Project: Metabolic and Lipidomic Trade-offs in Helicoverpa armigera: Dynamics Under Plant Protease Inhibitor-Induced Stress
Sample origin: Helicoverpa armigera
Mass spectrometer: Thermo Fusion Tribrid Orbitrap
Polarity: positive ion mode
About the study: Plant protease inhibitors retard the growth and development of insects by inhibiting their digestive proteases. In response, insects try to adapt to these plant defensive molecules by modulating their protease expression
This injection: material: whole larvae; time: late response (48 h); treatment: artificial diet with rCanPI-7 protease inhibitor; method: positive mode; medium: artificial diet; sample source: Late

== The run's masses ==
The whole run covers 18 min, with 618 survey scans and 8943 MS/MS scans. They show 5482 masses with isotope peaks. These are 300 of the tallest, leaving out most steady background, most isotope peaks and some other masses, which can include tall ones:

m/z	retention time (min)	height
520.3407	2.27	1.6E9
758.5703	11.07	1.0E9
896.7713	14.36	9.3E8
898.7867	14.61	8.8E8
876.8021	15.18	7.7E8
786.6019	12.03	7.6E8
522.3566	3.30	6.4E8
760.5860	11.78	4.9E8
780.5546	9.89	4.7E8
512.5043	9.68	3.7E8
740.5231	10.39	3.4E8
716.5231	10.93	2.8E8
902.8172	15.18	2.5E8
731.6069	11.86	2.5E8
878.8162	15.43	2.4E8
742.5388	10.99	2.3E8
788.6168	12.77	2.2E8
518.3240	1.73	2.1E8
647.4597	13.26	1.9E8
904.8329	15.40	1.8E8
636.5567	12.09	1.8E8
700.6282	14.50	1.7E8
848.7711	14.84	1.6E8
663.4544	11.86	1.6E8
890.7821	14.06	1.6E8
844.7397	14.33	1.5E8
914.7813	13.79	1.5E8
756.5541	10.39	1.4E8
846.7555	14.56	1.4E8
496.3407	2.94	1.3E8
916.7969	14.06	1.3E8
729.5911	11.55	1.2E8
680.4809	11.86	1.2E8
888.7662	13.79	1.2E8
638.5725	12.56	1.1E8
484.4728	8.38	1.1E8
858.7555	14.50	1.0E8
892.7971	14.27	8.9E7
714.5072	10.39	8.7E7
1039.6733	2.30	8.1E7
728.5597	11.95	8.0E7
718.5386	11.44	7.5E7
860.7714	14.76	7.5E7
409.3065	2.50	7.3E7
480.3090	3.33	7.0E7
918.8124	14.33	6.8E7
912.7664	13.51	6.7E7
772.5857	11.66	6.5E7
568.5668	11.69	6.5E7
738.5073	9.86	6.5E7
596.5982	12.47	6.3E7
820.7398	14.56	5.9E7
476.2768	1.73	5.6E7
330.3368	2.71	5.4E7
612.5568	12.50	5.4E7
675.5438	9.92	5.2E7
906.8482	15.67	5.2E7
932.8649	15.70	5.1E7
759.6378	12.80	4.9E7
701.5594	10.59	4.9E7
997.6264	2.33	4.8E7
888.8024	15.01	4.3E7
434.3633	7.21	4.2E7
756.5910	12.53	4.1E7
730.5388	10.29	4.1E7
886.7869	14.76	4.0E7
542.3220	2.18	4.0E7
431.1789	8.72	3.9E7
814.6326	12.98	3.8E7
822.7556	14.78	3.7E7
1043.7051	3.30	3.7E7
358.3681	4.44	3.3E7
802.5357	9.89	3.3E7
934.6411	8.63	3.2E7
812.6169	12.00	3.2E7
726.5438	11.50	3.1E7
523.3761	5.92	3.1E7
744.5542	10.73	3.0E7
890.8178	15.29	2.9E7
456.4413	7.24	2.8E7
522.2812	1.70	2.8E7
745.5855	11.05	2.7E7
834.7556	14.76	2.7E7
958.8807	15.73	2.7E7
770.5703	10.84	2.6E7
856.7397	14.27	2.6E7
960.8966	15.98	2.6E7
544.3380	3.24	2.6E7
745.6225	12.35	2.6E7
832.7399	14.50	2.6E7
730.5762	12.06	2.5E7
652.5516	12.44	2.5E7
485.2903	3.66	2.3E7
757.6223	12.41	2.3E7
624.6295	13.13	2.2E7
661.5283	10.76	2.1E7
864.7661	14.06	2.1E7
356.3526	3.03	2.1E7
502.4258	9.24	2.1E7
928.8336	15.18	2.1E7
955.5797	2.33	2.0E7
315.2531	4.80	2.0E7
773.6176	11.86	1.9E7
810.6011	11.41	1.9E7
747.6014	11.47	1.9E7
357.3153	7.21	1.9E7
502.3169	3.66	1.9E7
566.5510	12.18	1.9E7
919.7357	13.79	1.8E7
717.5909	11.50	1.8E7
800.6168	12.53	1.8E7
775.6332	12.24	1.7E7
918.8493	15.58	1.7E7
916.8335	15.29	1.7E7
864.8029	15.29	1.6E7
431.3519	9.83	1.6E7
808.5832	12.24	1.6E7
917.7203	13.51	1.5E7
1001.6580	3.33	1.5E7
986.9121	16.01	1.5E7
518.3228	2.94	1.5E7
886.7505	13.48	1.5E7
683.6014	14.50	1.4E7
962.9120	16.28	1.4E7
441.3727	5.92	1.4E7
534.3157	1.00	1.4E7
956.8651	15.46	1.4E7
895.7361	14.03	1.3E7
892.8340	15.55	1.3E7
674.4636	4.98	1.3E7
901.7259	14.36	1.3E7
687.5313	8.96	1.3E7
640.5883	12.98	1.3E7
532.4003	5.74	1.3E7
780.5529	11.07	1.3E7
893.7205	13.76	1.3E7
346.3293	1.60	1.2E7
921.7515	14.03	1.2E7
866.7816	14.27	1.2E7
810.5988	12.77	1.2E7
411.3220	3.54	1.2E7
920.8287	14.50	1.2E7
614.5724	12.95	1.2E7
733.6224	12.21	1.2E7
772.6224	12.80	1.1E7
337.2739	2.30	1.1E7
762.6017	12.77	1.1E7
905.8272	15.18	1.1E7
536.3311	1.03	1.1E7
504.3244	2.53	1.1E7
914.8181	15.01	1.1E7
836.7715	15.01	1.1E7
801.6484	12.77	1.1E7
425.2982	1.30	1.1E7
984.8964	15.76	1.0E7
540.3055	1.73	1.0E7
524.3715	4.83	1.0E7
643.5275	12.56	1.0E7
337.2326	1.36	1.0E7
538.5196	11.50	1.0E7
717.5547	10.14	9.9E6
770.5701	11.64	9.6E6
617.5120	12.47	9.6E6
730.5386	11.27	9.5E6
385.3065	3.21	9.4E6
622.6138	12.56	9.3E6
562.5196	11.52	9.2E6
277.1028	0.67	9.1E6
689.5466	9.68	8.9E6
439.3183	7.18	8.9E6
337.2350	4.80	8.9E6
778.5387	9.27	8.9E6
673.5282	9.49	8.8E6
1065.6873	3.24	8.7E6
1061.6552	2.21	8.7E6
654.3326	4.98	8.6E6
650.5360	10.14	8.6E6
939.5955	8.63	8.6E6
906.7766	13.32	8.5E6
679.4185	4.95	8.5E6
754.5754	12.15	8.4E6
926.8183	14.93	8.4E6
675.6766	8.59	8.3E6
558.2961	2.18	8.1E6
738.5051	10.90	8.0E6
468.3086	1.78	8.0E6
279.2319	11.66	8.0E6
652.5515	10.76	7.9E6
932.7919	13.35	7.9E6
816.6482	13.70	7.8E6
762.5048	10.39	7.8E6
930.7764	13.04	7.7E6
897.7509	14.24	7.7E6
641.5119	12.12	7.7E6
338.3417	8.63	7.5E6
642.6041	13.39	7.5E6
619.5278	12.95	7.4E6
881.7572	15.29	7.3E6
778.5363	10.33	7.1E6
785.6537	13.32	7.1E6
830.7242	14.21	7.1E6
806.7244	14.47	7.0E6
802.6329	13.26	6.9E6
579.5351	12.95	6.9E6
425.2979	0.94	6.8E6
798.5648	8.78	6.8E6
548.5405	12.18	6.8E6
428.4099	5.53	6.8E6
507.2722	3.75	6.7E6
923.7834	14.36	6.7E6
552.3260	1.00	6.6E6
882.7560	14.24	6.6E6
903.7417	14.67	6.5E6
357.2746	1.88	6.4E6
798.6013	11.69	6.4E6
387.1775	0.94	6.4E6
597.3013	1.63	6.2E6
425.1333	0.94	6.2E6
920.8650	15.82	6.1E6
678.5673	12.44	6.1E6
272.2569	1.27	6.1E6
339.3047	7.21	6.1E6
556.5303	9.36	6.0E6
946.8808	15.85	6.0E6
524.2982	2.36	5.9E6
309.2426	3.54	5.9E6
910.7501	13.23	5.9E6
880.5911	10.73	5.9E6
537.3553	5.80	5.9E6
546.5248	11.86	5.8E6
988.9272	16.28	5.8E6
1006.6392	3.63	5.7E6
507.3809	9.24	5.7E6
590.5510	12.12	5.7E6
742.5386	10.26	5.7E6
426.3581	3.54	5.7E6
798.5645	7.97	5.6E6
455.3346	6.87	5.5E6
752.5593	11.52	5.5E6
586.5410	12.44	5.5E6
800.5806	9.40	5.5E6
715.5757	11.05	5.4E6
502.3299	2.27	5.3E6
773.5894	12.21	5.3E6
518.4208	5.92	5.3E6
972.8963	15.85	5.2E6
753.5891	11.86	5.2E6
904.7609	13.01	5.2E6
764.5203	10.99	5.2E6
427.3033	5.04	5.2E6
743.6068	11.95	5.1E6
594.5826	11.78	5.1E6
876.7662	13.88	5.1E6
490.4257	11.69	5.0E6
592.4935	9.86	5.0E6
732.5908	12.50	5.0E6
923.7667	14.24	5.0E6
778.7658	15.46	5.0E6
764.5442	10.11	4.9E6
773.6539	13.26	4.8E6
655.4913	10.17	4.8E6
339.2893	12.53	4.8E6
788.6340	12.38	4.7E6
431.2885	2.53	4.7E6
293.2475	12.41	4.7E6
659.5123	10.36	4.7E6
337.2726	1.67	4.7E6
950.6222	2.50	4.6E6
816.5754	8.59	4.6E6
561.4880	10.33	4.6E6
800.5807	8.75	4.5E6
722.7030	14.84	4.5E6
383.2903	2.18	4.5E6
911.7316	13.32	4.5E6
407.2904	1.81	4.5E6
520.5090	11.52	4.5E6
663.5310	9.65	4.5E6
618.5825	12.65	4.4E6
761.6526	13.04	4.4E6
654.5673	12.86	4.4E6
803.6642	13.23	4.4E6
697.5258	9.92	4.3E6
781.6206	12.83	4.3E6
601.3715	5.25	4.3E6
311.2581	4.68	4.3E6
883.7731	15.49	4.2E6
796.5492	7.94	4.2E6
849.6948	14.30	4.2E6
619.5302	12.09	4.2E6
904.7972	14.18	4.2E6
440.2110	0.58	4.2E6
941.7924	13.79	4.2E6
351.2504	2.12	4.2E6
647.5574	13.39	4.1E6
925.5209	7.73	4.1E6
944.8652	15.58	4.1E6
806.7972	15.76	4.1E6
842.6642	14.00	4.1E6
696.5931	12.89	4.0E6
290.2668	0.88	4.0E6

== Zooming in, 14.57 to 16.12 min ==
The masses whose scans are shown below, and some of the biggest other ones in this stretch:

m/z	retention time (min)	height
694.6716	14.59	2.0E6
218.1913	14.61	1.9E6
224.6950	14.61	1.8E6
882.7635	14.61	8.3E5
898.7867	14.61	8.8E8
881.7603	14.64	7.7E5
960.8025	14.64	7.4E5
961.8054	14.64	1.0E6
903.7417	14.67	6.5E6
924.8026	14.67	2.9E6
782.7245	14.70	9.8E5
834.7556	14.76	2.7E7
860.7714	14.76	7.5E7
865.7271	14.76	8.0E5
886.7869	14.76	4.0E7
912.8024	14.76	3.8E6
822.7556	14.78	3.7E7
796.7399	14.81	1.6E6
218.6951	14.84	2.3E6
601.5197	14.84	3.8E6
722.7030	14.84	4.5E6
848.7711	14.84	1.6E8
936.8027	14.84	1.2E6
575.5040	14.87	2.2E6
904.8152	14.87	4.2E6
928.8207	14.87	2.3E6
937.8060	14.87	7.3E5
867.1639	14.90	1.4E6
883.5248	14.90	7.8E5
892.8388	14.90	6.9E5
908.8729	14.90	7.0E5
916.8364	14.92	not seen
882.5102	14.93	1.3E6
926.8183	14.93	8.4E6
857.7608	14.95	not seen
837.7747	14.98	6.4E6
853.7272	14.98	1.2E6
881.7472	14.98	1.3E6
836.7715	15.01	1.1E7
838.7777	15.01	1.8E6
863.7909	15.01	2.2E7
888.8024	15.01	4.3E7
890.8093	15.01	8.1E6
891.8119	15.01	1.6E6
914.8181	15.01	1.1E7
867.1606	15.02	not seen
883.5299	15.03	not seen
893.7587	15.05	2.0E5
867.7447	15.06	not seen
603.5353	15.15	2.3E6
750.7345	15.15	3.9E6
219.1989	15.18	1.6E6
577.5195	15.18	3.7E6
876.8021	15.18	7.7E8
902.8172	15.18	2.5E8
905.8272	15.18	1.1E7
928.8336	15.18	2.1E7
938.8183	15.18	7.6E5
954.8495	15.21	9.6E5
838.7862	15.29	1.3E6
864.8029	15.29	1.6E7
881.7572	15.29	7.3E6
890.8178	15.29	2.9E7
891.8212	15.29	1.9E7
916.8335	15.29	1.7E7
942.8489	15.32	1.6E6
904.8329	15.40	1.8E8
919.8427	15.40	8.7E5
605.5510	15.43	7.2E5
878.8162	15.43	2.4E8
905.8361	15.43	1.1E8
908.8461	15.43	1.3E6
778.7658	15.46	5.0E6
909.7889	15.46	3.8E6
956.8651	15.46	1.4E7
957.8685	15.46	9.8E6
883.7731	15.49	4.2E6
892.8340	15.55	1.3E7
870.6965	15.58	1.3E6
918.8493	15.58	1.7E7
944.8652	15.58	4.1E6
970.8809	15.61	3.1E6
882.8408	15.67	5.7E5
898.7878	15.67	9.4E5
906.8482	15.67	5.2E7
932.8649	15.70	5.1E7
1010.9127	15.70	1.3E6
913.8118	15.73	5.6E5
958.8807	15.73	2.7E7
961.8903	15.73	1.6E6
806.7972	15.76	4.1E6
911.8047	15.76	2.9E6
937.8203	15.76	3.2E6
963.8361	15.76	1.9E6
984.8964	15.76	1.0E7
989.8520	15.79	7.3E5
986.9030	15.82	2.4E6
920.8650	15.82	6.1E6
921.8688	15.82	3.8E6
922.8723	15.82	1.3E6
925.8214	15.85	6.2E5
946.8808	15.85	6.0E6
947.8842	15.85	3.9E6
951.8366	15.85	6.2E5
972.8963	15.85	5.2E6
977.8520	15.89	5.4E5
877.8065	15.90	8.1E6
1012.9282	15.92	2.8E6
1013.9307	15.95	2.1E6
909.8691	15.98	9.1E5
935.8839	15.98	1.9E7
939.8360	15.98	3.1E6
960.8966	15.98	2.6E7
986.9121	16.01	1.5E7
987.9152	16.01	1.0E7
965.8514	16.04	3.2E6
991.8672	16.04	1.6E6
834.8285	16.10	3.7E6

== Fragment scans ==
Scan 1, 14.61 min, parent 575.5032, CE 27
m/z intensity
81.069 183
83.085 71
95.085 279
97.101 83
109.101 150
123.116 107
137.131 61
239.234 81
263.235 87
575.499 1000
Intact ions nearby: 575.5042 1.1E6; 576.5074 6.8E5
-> Ion formula C37H67O4+; adduct and structure open. Estimated probability 0.97. Likely class: Glycerolipids. A better scan would help confirm this.
Peak formulas, by exact mass:
  575.499 = precursor
  263.235 = C18H31O+
  137.131 = C10H17+
  123.116 = C9H15+
  109.101 = C8H13+
  97.101 = C7H13+
  95.085 = C7H11+
  83.085 = C6H11+
  81.069 = C6H9+

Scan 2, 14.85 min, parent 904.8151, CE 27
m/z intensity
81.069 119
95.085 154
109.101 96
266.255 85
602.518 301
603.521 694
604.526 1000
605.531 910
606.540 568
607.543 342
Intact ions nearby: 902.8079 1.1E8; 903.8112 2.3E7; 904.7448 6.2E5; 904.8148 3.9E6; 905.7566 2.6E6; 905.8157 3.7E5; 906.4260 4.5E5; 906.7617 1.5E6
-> Ion formula probably C57H108NO6+. What was isolated is the M+2 isotope of that ion.

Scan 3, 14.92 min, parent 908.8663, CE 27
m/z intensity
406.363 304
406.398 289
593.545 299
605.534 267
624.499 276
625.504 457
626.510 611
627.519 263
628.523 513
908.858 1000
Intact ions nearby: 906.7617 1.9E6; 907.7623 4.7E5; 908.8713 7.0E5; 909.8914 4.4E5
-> Ion formula probably C57H114NO6+.

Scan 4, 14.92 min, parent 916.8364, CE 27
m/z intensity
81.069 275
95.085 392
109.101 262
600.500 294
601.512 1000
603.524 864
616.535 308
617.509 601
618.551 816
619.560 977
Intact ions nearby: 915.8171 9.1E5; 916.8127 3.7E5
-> Ion formula probably C58H110NO6+.

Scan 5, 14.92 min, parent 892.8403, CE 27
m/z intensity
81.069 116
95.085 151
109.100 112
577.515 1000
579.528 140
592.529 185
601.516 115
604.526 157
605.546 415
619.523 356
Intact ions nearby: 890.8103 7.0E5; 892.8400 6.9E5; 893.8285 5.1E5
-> Fragments with one fitting formula: 109.100 C8H13+, 95.085 C7H11+, 81.069 C6H9+. No confident formula. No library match.

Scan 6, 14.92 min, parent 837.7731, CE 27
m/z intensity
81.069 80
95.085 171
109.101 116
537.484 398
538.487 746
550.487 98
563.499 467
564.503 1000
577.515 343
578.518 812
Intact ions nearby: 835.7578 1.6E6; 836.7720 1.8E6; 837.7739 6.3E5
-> Ion formula C52H102NO6+; adduct and structure open. What was isolated is the M+1 isotope of that ion.

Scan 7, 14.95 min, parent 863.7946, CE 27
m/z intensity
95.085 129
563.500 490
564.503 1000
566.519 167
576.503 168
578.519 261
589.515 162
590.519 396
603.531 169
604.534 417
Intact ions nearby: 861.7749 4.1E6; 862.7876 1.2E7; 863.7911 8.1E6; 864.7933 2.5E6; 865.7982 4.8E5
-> Fragments with one fitting formula: 95.085 C7H11+. No confident formula. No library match.

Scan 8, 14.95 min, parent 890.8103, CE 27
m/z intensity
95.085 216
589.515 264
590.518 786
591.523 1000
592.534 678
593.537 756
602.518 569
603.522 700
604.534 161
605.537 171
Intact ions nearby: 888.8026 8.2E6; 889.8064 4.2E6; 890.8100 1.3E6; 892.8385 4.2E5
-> Ion formula C56H106NO6+; adduct and structure open. What was isolated is the M+2 isotope of that ion.

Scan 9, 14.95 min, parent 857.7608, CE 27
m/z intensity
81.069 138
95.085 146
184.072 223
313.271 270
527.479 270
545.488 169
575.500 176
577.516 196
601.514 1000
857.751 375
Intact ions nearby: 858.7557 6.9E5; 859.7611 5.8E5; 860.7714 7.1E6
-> Ion C55H101O6+, likely [M+H]+ of C55H100O6; structure open. Estimated probability 0.74.
Peak formulas, by exact mass:
  857.751 = precursor
  601.514 = C39H69O4+
  577.516 = C37H69O4+
  575.500 = C37H67O4+
  545.488 = C36H65O3+
  527.479 = C36H63O2+
  313.271 = C19H37O3+
  95.085 = C7H11+
  81.069 = C6H9+

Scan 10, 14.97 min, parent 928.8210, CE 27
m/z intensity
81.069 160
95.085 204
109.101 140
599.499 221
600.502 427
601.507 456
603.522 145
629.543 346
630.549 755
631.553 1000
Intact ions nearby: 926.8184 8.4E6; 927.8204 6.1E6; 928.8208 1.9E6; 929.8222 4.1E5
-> Ion formula probably C59H108NO6+. What was isolated is the M+2 isotope of that ion.

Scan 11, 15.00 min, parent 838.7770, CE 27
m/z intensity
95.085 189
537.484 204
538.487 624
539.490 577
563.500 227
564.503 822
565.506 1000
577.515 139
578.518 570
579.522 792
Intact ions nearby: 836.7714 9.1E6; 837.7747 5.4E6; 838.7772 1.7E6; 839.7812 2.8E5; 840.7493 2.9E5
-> Ion formula C52H102NO6+; adduct and structure open. What was isolated is the M+2 isotope of that ion.

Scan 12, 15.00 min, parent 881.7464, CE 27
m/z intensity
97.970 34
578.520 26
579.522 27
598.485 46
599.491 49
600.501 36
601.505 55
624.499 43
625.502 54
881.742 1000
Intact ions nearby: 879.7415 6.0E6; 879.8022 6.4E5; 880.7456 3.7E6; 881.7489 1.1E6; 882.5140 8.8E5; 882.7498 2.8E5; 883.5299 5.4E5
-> Ion formula C55H100NaO6+; adduct and structure open. What was isolated is the M+2 isotope of that ion.

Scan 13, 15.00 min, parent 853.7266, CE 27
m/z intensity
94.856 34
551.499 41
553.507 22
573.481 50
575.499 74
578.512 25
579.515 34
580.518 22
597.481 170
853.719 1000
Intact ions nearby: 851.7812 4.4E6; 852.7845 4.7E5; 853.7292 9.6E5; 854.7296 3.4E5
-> Ion C53H98NaO6+, likely [M+Na]+ of C53H98O6; structure open. Estimated probability 0.89. Likely class: Glycerolipids.
Peak formulas, by exact mass:
  853.719 = precursor
  597.481 = C37H66NaO4+
  580.518 = C38H69NaO2+•
  573.481 = C35H66NaO4+

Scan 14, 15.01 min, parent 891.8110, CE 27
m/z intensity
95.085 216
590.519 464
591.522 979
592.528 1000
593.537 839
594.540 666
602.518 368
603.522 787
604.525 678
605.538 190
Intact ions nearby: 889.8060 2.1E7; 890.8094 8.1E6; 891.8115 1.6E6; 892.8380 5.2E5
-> Fragments with one fitting formula: 95.085 C7H11+. No confident formula. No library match. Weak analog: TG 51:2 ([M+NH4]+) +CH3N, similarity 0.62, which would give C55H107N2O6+.

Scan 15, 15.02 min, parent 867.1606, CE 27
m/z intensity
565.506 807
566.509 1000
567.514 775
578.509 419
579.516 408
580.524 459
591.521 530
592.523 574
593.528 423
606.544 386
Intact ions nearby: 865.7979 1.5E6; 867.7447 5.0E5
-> No confident formula. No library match.

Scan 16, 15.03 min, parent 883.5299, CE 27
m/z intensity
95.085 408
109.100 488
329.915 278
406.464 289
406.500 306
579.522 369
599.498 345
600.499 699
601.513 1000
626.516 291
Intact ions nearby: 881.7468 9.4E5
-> Fragments with one fitting formula: 109.100 C8H13+, 95.085 C7H11+. No confident formula. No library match.

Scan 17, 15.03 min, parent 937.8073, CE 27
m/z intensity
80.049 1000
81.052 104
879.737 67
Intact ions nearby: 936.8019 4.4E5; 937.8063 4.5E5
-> Ion formula probably C60H106NO6+. What was isolated is the M+1 isotope of that ion. Estimated probability 0.82.

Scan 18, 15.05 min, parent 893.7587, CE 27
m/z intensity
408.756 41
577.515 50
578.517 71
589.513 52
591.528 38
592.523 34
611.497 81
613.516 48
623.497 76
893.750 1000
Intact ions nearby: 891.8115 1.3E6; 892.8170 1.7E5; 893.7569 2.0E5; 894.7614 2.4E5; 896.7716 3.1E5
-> Ion C56H102NaO6+, likely [M+Na]+ of C56H102O6; structure open. Estimated probability 0.88. Likely class: Glycerolipids. A better scan would help confirm this.
Peak formulas, by exact mass:
  893.750 = precursor
  623.497 = C39H68NaO4+
  611.497 = C38H68NaO4+
  591.528 = C36H72NaO4+
  589.513 = C36H70NaO4+

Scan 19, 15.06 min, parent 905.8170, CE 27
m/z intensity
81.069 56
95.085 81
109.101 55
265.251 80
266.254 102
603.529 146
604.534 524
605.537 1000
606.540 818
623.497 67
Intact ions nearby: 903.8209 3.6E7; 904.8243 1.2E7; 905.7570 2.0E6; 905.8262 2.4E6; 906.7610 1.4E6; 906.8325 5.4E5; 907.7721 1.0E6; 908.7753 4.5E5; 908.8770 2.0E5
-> Fragments with one fitting formula: 109.101 C8H13+, 95.085 C7H11+, 81.069 C6H9+. No confident formula. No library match.

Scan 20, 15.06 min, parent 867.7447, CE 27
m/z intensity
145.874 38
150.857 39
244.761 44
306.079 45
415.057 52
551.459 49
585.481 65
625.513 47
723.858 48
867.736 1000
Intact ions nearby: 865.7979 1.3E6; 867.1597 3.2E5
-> Ion formula probably C54H100NaO6+. This ion alone may not settle the call.

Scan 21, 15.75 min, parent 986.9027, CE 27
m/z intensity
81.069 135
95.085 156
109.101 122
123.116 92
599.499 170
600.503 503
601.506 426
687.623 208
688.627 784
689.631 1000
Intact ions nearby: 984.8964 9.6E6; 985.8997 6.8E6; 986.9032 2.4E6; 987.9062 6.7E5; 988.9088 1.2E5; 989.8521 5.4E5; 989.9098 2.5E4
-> Ion formula probably C63H118NO6+. What was isolated is the M+2 isotope of that ion.

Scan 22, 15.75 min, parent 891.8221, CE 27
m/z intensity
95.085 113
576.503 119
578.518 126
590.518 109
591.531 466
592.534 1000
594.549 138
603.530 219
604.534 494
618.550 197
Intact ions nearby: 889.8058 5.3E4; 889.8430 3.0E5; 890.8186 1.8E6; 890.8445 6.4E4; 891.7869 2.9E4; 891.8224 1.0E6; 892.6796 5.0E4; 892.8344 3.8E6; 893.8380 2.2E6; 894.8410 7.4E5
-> Ion formula C56H108NO6+; adduct and structure open. What was isolated is the M+1 isotope of that ion.

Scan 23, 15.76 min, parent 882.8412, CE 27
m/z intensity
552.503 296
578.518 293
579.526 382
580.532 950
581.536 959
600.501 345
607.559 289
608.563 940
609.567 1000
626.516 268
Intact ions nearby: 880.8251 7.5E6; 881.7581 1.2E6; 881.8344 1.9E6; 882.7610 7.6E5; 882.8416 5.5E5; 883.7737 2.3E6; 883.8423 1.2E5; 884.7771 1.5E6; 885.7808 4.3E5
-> No confident formula. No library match. The spectrum may be mixed.

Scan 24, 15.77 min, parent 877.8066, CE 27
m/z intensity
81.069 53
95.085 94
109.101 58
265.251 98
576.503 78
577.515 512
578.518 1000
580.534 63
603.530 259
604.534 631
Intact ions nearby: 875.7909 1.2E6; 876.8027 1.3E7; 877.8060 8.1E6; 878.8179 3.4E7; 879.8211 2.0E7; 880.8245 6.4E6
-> Ion formula C55H106NO6+; adduct and structure open. What was isolated is the M+1 isotope of that ion.

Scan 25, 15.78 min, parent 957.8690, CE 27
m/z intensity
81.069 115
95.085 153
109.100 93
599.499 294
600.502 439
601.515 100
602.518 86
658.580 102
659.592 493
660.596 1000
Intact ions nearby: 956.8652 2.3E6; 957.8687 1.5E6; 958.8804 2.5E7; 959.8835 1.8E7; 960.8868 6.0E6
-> Ion formula C61H114NO6+; adduct and structure open. What was isolated is the M+1 isotope of that ion.

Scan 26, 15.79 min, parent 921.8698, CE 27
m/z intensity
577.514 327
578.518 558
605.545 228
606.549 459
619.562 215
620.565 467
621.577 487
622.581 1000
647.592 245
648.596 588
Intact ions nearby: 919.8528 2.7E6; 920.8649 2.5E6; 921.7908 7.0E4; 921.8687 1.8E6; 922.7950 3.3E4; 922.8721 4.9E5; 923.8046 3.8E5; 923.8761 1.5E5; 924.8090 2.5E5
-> Ion formula C58H114NO6+; adduct and structure open. What was isolated is the M+1 isotope of that ion.

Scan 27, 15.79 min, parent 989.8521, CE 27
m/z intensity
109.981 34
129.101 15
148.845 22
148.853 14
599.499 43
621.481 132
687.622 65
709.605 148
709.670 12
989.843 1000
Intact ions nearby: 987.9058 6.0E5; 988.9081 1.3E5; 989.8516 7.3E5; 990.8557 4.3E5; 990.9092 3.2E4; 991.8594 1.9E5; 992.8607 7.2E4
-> No confident formula. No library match.

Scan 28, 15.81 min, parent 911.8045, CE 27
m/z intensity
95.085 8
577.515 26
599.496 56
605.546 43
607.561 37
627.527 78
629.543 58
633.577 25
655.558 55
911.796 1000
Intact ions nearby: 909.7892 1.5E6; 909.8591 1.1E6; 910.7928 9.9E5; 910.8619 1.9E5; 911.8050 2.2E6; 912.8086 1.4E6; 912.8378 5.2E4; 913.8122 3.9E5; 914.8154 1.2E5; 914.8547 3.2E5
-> Ion C57H108NaO6+, likely [M+Na]+ of C57H108O6; structure open. Estimated probability 0.75. Likely class: Glycerolipids.
Peak formulas, by exact mass:
  911.796 = precursor
  655.558 = C41H76NaO4+
  629.543 = C39H74NaO4+
  627.527 = C39H72NaO4+
  599.496 = C37H68NaO4+
  95.085 = C7H11+

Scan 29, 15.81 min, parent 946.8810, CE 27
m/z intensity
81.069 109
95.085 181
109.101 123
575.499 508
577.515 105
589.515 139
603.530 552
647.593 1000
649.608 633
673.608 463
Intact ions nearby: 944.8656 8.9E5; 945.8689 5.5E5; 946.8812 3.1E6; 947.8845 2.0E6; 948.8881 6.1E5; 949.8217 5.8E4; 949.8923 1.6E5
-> triacylglycerol; TG 57:2; C60H112O6; [M+NH4]+.
Peak formulas, by exact mass:
  673.608 = C44H81O4+
  649.608 = C42H81O4+
  647.593 = C42H79O4+
  603.530 = C39H71O4+
  589.515 = C38H69O4+
  577.515 = C37H69O4+
  575.499 = C37H67O4+
  109.101 = C8H13+
  95.085 = C7H11+
  81.069 = C6H9+

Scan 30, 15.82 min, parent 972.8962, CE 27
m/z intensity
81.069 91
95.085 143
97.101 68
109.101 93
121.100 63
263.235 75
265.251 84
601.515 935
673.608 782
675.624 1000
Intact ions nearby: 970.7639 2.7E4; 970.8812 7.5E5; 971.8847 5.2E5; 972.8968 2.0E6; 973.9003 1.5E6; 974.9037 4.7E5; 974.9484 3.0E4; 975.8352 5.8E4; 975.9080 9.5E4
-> Lipid: TG 59:3 (C62H114O6, [M+NH4]+).
Peak formulas, by exact mass:
  675.624 = C44H83O4+
  673.608 = C44H81O4+
  601.515 = C39H69O4+
  265.251 = C18H33O+
  263.235 = C18H31O+
  121.100 = C9H13+
  109.101 = C8H13+
  97.101 = C7H13+
  95.085 = C7H11+
  81.069 = C6H9+

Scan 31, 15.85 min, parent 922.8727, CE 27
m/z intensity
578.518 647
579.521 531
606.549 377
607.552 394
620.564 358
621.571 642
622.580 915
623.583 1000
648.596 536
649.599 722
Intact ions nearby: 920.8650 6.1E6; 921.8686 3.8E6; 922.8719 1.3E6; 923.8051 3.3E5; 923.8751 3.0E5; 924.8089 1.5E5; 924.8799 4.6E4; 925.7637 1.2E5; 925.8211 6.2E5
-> Ion formula C58H114NO6+; adduct and structure open. What was isolated is the M+2 isotope of that ion.

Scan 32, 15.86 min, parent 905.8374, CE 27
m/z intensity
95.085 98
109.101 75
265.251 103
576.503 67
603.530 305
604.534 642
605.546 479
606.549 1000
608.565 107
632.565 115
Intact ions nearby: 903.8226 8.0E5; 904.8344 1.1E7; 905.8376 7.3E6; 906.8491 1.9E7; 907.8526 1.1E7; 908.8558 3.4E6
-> Ion formula C57H110NO6+; adduct and structure open. What was isolated is the M+1 isotope of that ion.

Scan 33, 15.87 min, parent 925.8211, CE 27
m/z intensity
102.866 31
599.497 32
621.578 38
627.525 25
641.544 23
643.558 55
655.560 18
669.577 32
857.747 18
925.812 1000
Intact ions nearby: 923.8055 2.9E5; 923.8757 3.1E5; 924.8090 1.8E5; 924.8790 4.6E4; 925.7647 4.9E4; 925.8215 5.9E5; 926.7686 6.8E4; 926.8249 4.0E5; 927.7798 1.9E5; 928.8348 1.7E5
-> Ion formula probably C58H110NaO6+. Estimated probability 0.67.
Peak formulas, by exact mass:
  925.812 = precursor
  669.577 = C42H78NaO4+
  655.560 = C41H76NaO4+
  643.558 = C40H76NaO4+
  641.544 = C40H74NaO4+
  599.497 = C37H68NaO4+

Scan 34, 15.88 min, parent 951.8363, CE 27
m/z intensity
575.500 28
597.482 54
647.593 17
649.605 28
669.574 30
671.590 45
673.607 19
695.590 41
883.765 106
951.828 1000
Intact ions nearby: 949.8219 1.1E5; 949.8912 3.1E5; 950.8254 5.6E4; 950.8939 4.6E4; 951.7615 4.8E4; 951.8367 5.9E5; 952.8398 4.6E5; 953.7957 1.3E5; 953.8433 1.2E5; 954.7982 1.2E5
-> Appears at about the same time as scan 29, and together they fit one molecule, C60H112O6, as [M+NH4]+ there and [M+Na]+ here. The ion is then C60H112NaO6+.
Peak formulas, by exact mass:
  951.828 = precursor
  883.765 = C55H104NaO6+ (loss of C5H8)
  695.590 = C44H80NaO4+
  669.574 = C42H78NaO4+
  649.605 = C40H82NaO4+
  597.482 = C37H66NaO4+

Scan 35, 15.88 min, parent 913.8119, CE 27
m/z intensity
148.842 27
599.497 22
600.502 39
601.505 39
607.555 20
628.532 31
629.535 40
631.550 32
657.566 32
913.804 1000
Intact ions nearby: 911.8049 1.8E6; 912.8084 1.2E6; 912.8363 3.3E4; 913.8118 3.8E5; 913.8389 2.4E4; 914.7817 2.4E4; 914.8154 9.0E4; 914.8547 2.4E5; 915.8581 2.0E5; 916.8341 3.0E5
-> Ion formula probably C57H108NaO6+. What was isolated is the M+2 isotope of that ion.

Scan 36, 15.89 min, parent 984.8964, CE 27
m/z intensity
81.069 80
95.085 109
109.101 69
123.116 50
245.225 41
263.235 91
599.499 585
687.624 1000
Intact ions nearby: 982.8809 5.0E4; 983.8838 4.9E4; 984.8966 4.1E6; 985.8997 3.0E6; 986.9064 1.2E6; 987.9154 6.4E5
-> Level 3: TG 60:4 | C63H114O6 | [M+NH4]+. Only the total of carbons and double bonds is known.
Peak formulas, by exact mass:
  687.624 = C45H83O4+
  599.499 = C39H67O4+
  263.235 = C18H31O+
  245.225 = C18H29+
  123.116 = C9H15+
  109.101 = C8H13+
  95.085 = C7H11+
  81.069 = C6H9+

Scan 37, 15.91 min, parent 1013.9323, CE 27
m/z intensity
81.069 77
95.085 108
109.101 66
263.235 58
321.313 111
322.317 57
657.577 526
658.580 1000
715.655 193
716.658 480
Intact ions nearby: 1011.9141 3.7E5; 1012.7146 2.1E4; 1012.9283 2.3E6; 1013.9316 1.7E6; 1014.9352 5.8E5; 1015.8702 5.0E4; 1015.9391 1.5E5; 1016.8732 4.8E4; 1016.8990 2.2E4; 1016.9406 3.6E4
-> Ion formula C65H122NO6+; adduct and structure open. What was isolated is the M+1 isotope of that ion.

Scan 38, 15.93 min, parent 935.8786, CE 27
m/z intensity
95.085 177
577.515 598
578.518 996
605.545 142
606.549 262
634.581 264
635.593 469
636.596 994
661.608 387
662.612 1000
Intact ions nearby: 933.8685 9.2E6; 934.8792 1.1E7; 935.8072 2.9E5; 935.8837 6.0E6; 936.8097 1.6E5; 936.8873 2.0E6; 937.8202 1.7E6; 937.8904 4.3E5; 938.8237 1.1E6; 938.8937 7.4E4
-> Ion formula probably C58H115N2O6+. This ion alone may not settle the call.

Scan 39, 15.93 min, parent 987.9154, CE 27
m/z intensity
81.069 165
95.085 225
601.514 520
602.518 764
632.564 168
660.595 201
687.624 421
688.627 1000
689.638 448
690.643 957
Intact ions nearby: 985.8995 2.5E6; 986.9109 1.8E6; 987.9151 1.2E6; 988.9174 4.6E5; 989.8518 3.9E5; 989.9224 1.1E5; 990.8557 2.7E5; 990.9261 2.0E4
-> Ion formula C63H120NO6+; adduct and structure open. What was isolated is the M+1 isotope of that ion.

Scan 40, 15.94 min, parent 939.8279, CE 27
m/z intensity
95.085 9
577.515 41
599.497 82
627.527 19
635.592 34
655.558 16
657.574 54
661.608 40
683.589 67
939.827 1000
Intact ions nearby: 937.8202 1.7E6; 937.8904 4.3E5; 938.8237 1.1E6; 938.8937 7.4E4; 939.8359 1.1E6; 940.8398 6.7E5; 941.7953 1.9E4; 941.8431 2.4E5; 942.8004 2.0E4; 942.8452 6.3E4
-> Ion formula probably C59H110NaO6+.

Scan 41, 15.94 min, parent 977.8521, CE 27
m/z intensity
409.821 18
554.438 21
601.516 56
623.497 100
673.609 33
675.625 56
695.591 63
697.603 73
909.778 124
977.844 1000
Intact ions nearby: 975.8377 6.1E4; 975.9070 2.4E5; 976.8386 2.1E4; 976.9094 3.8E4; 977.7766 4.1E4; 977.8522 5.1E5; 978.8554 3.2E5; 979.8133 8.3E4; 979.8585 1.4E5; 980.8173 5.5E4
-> Elutes with scan 30, and the two masses fit one molecule, C62H114O6, as [M+NH4]+ there and [M+Na]+ here. The ion is then C62H114NaO6+.

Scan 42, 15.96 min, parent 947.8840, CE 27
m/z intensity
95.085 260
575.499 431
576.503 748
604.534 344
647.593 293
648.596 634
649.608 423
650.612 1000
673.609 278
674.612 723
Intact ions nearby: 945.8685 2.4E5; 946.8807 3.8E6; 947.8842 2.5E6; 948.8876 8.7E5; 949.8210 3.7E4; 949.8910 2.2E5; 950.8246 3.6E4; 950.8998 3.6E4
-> Ion formula C60H116NO6+; adduct and structure open. What was isolated is the M+1 isotope of that ion.

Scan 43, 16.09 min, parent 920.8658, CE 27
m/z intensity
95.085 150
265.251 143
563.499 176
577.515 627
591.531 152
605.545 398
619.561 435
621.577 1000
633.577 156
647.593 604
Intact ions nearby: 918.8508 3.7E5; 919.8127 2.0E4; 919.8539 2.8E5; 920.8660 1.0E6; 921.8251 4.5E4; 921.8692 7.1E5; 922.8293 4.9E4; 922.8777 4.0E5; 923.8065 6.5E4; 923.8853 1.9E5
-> triacylglycerol; TG 55:1; C58H110O6; [M+NH4]+. Sum composition; the individual chains are not resolved.
Peak formulas, by exact mass:
  647.593 = C42H79O4+
  633.577 = C41H77O4+
  621.577 = C40H77O4+
  619.561 = C40H75O4+
  605.545 = C39H73O4+
  591.531 = C38H71O4+
  577.515 = C37H69O4+
  563.499 = C36H67O4+
  265.251 = C18H33O+
  95.085 = C7H11+

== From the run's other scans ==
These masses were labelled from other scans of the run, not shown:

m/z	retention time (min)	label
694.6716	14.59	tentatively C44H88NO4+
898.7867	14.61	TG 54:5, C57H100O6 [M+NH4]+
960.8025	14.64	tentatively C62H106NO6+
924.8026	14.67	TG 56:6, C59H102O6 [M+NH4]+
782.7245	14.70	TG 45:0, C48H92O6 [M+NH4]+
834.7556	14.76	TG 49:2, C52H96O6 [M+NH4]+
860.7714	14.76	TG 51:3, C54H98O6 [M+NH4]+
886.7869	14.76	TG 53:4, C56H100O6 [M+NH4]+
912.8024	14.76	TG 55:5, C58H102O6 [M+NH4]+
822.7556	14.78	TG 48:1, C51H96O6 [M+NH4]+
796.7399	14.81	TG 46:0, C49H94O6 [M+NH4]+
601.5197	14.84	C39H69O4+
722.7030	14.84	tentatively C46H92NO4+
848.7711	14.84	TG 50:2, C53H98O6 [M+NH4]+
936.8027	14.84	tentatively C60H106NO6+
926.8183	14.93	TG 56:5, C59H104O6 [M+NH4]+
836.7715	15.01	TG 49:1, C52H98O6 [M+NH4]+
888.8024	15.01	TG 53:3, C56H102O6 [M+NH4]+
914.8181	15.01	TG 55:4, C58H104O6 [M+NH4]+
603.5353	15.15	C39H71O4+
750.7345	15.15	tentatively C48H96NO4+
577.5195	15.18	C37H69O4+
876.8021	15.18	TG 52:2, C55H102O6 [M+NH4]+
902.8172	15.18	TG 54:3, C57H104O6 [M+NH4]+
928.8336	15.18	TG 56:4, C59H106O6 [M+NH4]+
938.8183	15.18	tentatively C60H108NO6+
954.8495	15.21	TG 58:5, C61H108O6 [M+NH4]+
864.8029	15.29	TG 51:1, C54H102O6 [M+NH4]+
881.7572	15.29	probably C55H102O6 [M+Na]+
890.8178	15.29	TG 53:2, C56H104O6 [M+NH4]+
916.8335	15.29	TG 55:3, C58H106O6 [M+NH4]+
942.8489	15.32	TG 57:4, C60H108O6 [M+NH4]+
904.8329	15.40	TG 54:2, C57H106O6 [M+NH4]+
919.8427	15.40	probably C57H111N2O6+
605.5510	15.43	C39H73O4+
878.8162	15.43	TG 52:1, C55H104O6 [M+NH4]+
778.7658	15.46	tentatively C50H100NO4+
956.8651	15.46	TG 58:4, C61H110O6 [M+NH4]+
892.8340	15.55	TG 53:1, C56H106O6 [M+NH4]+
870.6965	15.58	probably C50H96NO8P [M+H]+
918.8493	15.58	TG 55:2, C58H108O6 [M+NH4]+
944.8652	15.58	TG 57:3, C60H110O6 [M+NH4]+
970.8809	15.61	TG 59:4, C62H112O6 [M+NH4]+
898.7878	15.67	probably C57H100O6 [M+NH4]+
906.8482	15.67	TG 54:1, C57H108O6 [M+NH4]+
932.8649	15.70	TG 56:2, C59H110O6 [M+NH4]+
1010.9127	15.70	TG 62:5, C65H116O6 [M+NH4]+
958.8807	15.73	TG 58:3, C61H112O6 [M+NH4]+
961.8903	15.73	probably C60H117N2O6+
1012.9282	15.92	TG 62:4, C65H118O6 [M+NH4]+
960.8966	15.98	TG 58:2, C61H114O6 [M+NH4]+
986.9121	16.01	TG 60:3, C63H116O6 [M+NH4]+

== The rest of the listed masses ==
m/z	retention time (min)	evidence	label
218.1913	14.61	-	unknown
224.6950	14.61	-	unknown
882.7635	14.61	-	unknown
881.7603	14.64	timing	probably [M+H]+ of the molecule that gives 898.7867 (TG 54:5)
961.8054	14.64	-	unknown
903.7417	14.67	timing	probably [M+Na]+ of the molecule that gives 898.7867 (TG 54:5)
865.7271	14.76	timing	probably [M+Na]+ of the molecule that gives 860.7714 (TG 51:3)
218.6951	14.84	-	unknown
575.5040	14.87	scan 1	probably C37H67O4+
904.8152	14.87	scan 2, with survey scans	probably an isotope peak of 903.8115
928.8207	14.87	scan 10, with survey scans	probably an isotope peak of 926.8183
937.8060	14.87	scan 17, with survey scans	probably an isotope peak of 936.8027
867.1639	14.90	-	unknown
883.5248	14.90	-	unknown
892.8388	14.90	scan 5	unknown
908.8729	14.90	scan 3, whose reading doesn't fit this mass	unknown
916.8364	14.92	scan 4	tentatively C58H110NO6+ (not in the survey scan, so doubtful)
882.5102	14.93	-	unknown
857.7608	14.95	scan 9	probably C55H100O6 [M+H]+ (not in the survey scan, so doubtful)
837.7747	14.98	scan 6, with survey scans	probably an isotope peak of 836.7715
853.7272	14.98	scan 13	probably C53H98O6 [M+Na]+
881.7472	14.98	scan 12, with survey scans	probably an isotope peak of 879.7416
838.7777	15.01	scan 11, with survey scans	probably an isotope peak of 836.7715
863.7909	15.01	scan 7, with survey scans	probably an isotope peak of 862.7874
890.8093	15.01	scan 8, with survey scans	probably an isotope peak of 888.8024
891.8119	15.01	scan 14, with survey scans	probably an isotope peak of 888.8024
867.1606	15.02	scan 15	unknown
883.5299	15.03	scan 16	unknown
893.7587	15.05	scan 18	probably C56H102O6 [M+Na]+
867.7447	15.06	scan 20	tentatively C54H100NaO6+ (not in the survey scan, so doubtful)
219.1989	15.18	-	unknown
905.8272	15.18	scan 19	unknown
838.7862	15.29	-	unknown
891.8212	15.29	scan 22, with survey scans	probably an isotope peak of 890.8178
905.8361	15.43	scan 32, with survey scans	probably an isotope peak of 904.8329
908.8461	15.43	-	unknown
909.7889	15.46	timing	probably [M+Na]+ of the molecule that gives 904.8329 (TG 54:2)
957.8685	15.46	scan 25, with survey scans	probably an isotope peak of 956.8651
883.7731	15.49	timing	probably [M+Na]+ of the molecule that gives 878.8162 (TG 52:1)
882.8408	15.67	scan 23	unknown
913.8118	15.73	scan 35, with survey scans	probably an isotope peak of 911.8047
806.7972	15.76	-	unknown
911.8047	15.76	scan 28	probably C57H108O6 [M+Na]+
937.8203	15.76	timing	probably [M+Na]+ of the molecule that gives 932.8649 (TG 56:2)
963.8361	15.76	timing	probably [M+Na]+ of the molecule that gives 958.8807 (TG 58:3)
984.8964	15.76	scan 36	TG 60:4, C63H114O6 [M+NH4]+
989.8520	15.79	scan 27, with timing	probably [M+Na]+ of the molecule that gives 984.8964 (TG 60:4)
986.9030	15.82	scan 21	perhaps an isotope peak of C63H118NO6+
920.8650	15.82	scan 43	TG 55:1, C58H110O6 [M+NH4]+
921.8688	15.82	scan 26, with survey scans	probably an isotope peak of 920.8650
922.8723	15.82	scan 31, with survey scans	probably an isotope peak of 920.8650
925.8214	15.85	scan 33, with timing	probably [M+Na]+ of the molecule that gives 920.8650 (TG 55:1)
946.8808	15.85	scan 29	TG 57:2, C60H112O6 [M+NH4]+
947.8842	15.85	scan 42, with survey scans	probably an isotope peak of 946.8808
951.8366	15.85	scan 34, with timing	probably [M+Na]+ of the molecule that gives 946.8808 (TG 57:2)
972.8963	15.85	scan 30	TG 59:3, C62H114O6 [M+NH4]+
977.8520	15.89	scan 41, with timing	probably [M+Na]+ of the molecule that gives 972.8963 (TG 59:3)
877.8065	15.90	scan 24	perhaps an isotope peak of C55H106NO6+
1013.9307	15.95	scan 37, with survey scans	probably an isotope peak of 1012.9282
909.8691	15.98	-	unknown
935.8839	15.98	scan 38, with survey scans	probably an isotope peak of 934.8805, and not the ion that its scan alone suggests
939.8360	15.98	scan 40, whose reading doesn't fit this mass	unknown
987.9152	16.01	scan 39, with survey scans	probably an isotope peak of 986.9121
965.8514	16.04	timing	probably [M+Na]+ of the molecule that gives 960.8966 (TG 58:2)
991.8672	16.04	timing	probably [M+Na]+ of the molecule that gives 986.9121 (TG 60:3)
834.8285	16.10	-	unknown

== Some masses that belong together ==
- At 14.61 min, 3 masses probably come from one molecule, TG 54:5 (C57H100O6): 898.7867 [M+NH4]+, 881.7603 [M+H]+ and 903.7417 [M+Na]+.
- At 14.76 min, 2 masses probably come from one molecule, TG 51:3 (C54H98O6): 860.7714 [M+NH4]+ and 865.7271 [M+Na]+.
- At 15.40 min, 2 masses probably come from one molecule, TG 54:2 (C57H106O6): 904.8329 [M+NH4]+ and 909.7889 [M+Na]+.
- At 15.43 min, 2 masses probably come from one molecule, TG 52:1 (C55H104O6): 878.8162 [M+NH4]+ and 883.7731 [M+Na]+.
- At 15.70 min, 2 masses probably come from one molecule, TG 56:2 (C59H110O6): 932.8649 [M+NH4]+ and 937.8203 [M+Na]+.
- At 15.73 min, 2 masses probably come from one molecule, TG 58:3 (C61H112O6): 958.8807 [M+NH4]+ and 963.8361 [M+Na]+.
- At 15.76 min, 2 masses probably come from one molecule, TG 60:4 (C63H114O6): 984.8964 [M+NH4]+ and 989.8520 [M+Na]+.
- At 15.82 min, 2 masses probably come from one molecule, TG 55:1 (C58H110O6): 920.8650 [M+NH4]+ and 925.8214 [M+Na]+.
- At 15.85 min, 2 masses probably come from one molecule, TG 57:2 (C60H112O6): 946.8808 [M+NH4]+ and 951.8366 [M+Na]+.
- At 15.85 min, 2 masses probably come from one molecule, TG 59:3 (C62H114O6): 972.8963 [M+NH4]+ and 977.8520 [M+Na]+.
- At 15.98 min, 2 masses probably come from one molecule, TG 58:2 (C61H114O6): 960.8966 [M+NH4]+ and 965.8514 [M+Na]+.
- At 16.01 min, 2 masses probably come from one molecule, TG 60:3 (C63H116O6): 986.9121 [M+NH4]+ and 991.8672 [M+Na]+.